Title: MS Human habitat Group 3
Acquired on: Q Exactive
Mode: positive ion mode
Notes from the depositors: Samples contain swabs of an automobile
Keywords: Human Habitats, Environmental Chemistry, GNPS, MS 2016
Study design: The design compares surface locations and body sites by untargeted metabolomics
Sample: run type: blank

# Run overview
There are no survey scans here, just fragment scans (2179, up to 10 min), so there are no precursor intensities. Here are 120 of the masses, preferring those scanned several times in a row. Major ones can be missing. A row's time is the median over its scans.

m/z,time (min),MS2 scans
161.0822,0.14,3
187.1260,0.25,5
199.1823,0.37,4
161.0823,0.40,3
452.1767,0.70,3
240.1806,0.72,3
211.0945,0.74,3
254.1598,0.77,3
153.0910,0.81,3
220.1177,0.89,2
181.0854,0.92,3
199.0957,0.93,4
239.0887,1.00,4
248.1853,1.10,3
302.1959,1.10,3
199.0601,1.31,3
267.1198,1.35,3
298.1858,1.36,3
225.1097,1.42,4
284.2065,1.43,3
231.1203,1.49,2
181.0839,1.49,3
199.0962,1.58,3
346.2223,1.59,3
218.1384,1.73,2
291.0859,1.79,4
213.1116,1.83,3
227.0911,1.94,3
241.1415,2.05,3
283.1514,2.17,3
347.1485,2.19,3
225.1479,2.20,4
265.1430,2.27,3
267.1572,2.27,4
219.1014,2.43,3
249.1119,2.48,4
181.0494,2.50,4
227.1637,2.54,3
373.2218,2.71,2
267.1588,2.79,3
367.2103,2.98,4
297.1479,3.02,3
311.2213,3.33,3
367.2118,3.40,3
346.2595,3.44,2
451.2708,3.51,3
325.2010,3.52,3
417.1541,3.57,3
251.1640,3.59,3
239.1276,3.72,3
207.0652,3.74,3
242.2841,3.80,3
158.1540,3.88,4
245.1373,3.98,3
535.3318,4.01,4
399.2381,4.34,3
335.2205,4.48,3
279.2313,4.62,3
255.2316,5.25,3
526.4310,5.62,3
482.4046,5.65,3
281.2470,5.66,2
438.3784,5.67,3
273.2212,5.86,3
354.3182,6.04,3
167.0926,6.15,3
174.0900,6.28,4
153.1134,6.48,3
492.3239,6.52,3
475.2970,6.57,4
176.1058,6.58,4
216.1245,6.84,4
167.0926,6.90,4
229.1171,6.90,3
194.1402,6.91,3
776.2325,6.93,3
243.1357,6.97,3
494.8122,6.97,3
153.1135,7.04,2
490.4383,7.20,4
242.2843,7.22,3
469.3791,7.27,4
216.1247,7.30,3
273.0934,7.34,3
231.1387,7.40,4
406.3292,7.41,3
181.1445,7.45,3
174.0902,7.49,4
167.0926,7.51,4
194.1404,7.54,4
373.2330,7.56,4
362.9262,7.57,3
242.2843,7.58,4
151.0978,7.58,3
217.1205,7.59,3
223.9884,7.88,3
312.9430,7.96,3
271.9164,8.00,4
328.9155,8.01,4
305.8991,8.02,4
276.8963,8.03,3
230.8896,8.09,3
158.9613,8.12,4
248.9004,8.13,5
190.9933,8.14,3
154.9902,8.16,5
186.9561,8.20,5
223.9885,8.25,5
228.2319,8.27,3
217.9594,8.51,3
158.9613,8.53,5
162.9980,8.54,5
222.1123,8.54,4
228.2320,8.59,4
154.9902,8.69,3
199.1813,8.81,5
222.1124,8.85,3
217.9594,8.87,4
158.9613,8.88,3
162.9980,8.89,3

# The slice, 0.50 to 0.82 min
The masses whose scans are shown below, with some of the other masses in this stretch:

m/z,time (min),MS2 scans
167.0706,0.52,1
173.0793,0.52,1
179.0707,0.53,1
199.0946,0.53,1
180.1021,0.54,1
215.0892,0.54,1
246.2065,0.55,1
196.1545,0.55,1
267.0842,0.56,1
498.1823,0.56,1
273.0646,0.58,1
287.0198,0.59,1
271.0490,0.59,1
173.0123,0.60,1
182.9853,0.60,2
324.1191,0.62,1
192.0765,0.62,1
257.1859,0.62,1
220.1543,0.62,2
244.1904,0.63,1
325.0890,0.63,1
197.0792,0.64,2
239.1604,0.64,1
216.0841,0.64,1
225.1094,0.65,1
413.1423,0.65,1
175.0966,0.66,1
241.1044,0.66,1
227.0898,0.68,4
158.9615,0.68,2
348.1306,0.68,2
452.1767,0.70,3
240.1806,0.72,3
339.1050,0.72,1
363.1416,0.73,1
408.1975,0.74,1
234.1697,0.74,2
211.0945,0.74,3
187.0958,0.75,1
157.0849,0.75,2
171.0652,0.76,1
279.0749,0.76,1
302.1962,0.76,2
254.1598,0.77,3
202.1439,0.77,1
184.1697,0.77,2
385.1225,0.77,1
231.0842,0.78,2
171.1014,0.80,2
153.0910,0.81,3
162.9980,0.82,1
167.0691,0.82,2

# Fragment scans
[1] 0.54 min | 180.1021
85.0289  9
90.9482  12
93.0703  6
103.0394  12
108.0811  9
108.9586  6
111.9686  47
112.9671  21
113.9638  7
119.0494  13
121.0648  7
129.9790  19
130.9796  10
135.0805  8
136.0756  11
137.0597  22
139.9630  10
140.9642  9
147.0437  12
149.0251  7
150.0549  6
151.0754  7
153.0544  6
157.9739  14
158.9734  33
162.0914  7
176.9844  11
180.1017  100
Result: Ion formula probably C10H14NO2+. Some main peaks are unassigned, so the spectrum may be mixed.

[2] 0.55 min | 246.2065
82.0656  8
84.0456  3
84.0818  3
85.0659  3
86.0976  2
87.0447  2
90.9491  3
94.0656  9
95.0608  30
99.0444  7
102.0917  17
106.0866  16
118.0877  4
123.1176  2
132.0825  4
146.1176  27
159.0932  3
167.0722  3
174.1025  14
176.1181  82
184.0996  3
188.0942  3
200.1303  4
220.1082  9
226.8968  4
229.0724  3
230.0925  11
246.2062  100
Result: By mass alone: 146.1176 C7H16NO2+, 106.0866 C4H12NO2+, 102.0917 C5H12NO+. No confident formula. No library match.

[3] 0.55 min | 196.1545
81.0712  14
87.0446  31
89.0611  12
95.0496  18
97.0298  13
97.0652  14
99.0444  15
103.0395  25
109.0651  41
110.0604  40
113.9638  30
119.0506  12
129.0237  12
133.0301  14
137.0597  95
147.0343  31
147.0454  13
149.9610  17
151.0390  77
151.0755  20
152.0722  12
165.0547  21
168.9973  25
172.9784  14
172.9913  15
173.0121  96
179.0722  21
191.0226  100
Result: Ion formula probably C8H22NO4+. The call may need more than this one scan. Some main peaks are unassigned, so the spectrum may be mixed.

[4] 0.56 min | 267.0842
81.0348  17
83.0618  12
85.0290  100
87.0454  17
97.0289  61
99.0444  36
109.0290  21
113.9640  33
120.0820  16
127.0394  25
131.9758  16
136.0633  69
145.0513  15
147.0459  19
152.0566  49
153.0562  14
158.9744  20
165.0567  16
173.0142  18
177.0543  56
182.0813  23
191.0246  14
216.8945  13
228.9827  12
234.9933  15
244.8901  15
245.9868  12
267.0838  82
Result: By mass alone: 127.0394 C6H7O3+, 109.0290 C6H5O2+, 99.0444 C5H7O2+, 97.0289 C5H5O2+, 85.0290 C4H5O2+. No confident formula. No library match.

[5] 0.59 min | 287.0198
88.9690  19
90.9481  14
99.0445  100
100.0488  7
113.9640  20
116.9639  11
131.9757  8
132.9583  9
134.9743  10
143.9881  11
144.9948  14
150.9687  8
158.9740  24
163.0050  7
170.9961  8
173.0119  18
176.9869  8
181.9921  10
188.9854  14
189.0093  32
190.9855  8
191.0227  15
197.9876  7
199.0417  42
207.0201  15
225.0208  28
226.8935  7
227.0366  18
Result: Reads as metal adduct ion.

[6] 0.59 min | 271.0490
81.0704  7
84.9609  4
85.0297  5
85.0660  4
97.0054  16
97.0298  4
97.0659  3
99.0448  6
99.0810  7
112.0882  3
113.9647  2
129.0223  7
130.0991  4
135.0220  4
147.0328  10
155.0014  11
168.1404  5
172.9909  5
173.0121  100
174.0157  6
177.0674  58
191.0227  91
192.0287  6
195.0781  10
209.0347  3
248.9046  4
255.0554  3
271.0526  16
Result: By mass alone: 99.0810 C6H11O+, 99.0448 C5H7O2+, 81.0704 C6H9+. No confident formula. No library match.

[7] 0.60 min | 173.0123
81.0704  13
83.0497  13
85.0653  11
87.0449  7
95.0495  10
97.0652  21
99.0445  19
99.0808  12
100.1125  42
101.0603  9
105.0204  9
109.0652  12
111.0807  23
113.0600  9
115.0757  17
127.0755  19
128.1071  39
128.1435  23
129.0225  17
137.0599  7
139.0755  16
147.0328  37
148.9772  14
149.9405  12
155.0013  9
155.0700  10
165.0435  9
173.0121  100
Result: Mass differences fit H2O to 155.0013, CO2 to 129.0225. No confident formula. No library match.

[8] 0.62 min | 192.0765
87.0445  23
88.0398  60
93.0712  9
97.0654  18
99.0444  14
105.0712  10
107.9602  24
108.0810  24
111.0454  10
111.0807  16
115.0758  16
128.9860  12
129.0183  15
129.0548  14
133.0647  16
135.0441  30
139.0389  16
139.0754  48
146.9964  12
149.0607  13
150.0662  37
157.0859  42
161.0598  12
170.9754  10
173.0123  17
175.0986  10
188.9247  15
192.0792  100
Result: Mass differences fit C2H2O to 150.0662. By mass alone: 157.0859 C8H13O3+, 139.0389 C7H7O3+, 129.0548 C6H9O3+, 115.0758 C6H11O2+, 108.0810 C7H10N+, 99.0444 C5H7O2+, 97.0654 C6H9O+, 88.0398 C3H6NO2+, 87.0445 C4H7O2+. No confident formula. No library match.

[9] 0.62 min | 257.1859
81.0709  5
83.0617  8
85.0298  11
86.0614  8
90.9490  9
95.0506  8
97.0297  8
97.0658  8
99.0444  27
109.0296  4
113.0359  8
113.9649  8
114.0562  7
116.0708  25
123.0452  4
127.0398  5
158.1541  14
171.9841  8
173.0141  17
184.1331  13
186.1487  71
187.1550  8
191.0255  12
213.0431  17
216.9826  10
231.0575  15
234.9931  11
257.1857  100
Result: Ion formula probably C13H25N2O3+.

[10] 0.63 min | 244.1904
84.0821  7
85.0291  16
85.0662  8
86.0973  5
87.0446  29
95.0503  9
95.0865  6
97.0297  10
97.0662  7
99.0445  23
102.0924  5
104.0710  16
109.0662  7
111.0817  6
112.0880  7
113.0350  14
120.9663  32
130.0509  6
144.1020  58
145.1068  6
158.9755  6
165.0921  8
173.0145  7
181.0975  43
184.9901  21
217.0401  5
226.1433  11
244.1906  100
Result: C13H26NO3+; most likely C13H25NO3 as [M+H]+. No structure assigned.

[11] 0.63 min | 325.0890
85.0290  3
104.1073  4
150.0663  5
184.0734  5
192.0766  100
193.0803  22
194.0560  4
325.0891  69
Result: Ion formula probably C13H18NaO8+.

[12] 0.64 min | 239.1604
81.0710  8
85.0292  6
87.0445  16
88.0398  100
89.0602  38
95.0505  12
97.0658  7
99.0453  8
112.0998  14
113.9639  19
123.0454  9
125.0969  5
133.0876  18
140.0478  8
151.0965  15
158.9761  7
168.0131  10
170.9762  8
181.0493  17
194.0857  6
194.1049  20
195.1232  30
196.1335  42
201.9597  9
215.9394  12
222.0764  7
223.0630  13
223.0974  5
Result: By mass alone: 89.0602 C4H9O2+, 87.0445 C4H7O2+. No confident formula. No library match.

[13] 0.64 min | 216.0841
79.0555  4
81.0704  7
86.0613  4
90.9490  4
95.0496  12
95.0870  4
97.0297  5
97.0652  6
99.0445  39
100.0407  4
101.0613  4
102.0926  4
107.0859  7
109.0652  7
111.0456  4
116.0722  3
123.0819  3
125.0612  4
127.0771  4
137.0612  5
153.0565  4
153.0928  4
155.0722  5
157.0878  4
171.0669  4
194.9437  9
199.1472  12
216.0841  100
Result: No confident formula. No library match.

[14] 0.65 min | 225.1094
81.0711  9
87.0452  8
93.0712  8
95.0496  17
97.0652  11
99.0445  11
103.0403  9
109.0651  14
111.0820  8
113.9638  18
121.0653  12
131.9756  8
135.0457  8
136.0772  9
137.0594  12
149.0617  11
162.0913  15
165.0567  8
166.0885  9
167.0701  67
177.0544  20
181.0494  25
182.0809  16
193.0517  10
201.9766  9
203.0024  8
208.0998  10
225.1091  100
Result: Ion formula probably C10H18NaO4+.

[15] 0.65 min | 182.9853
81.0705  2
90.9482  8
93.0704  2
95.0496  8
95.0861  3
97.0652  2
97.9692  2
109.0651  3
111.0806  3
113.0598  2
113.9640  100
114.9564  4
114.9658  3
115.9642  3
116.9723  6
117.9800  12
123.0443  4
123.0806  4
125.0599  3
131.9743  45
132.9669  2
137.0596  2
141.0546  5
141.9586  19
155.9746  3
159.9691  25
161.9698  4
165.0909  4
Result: Likely iron adduct ion: FeC5H7N2O2+. A better scan would help confirm this.

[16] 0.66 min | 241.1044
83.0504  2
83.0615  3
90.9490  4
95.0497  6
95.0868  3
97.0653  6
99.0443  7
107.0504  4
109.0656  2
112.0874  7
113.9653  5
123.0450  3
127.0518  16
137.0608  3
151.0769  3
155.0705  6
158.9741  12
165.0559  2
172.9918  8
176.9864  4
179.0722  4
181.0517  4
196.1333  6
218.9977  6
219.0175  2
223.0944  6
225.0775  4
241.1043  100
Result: Ion formula probably C10H18NaO5+. This ion alone may not settle the call.

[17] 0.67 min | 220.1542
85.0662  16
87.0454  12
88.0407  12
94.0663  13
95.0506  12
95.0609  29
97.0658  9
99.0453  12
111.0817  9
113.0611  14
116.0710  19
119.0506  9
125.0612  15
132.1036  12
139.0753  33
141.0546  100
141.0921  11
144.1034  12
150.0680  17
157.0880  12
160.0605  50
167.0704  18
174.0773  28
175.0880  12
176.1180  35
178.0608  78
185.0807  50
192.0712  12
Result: Ion formula C10H22NO4+; adduct and structure open. This ion alone may not settle the call. Some main peaks are unassigned, so the spectrum may be mixed.

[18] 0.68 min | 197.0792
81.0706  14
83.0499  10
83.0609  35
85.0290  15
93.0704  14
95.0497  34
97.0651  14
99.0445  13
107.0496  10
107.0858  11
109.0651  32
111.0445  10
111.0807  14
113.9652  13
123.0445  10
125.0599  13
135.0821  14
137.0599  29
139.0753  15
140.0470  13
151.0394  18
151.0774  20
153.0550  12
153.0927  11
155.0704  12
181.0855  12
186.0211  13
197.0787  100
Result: Ion formula probably C8H14NaO4+. This ion alone may not settle the call.

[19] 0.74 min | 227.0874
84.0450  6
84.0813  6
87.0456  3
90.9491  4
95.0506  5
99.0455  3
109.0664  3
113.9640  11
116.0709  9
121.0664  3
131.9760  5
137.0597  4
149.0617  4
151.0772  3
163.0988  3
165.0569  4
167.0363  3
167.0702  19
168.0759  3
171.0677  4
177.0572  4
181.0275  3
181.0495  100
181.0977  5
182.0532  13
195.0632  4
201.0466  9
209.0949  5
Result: By mass alone: 84.0813 C5H10N+, 84.0450 C4H6NO+. No confident formula. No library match.

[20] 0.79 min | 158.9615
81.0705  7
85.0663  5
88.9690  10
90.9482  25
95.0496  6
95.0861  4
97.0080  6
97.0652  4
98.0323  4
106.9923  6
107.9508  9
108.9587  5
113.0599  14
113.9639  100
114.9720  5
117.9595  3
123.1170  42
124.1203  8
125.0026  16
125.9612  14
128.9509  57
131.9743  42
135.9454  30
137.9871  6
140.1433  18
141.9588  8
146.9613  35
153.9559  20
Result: Reads as salt cluster ion.

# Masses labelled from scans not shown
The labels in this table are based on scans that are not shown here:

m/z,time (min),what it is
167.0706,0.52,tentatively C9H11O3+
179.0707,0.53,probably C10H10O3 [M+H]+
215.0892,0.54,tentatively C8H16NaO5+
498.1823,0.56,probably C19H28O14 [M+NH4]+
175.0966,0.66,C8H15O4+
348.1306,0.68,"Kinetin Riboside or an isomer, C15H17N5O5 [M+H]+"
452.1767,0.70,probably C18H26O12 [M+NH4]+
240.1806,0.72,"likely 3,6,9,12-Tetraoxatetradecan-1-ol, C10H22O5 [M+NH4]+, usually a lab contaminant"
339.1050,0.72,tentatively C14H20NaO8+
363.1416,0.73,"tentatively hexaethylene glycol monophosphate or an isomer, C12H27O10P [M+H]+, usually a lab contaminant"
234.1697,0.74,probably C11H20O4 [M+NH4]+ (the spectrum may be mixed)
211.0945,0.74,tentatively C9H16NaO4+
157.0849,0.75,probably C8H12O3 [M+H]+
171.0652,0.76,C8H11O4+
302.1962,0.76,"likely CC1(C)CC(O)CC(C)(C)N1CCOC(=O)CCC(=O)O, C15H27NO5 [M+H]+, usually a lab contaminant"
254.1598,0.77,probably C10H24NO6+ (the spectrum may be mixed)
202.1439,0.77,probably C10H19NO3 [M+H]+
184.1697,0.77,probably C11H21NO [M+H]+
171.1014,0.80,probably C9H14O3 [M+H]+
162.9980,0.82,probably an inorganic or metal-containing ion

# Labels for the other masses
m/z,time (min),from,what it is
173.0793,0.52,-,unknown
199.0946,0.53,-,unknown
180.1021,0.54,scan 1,tentatively C10H14NO2+ (the spectrum may be mixed)
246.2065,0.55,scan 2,unknown
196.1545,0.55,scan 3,tentatively C8H22NO4+ (the spectrum may be mixed)
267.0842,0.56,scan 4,unknown
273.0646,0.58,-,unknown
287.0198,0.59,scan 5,probably a metal adduct ion
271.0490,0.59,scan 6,unknown
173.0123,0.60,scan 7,unknown
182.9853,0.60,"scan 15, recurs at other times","probably an iron adduct ion (perhaps background, or a peak's tail)"
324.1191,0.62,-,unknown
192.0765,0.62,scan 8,unknown
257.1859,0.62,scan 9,tentatively C13H25N2O3+
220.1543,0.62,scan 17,probably C10H22NO4+ (the spectrum may be mixed)
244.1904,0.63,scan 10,probably C13H25NO3 [M+H]+
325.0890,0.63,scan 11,tentatively C13H18NaO8+
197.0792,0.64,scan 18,tentatively C8H14NaO4+
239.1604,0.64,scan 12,unknown
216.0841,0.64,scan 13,unknown
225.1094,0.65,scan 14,tentatively C10H18NaO4+
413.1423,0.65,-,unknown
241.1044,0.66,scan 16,tentatively C10H18NaO5+
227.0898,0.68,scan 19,unknown
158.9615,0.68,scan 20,probably a salt cluster ion
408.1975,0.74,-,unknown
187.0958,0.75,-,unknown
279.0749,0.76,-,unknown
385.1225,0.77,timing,"probably [M+Na]+ of the molecule that gives 363.1416 (tentatively hexaethylene glycol monophosphate or an isomer), usually a lab contaminant"
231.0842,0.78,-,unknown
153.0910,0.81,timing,probably [M+H-H2O]+ of the molecule that gives 171.1014 (C9H14O3)
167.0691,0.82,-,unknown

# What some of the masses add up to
- At 0.73 min, 2 masses probably come from one molecule, tentatively hexaethylene glycol monophosphate or an isomer (C12H27O10P), usually a lab contaminant: 363.1416 [M+H]+ and 385.1225 [M+Na]+.
- At 0.80 min, 2 masses probably come from one molecule, C9H14O3: 171.1014 [M+H]+ and 153.0910 [M+H-H2O]+.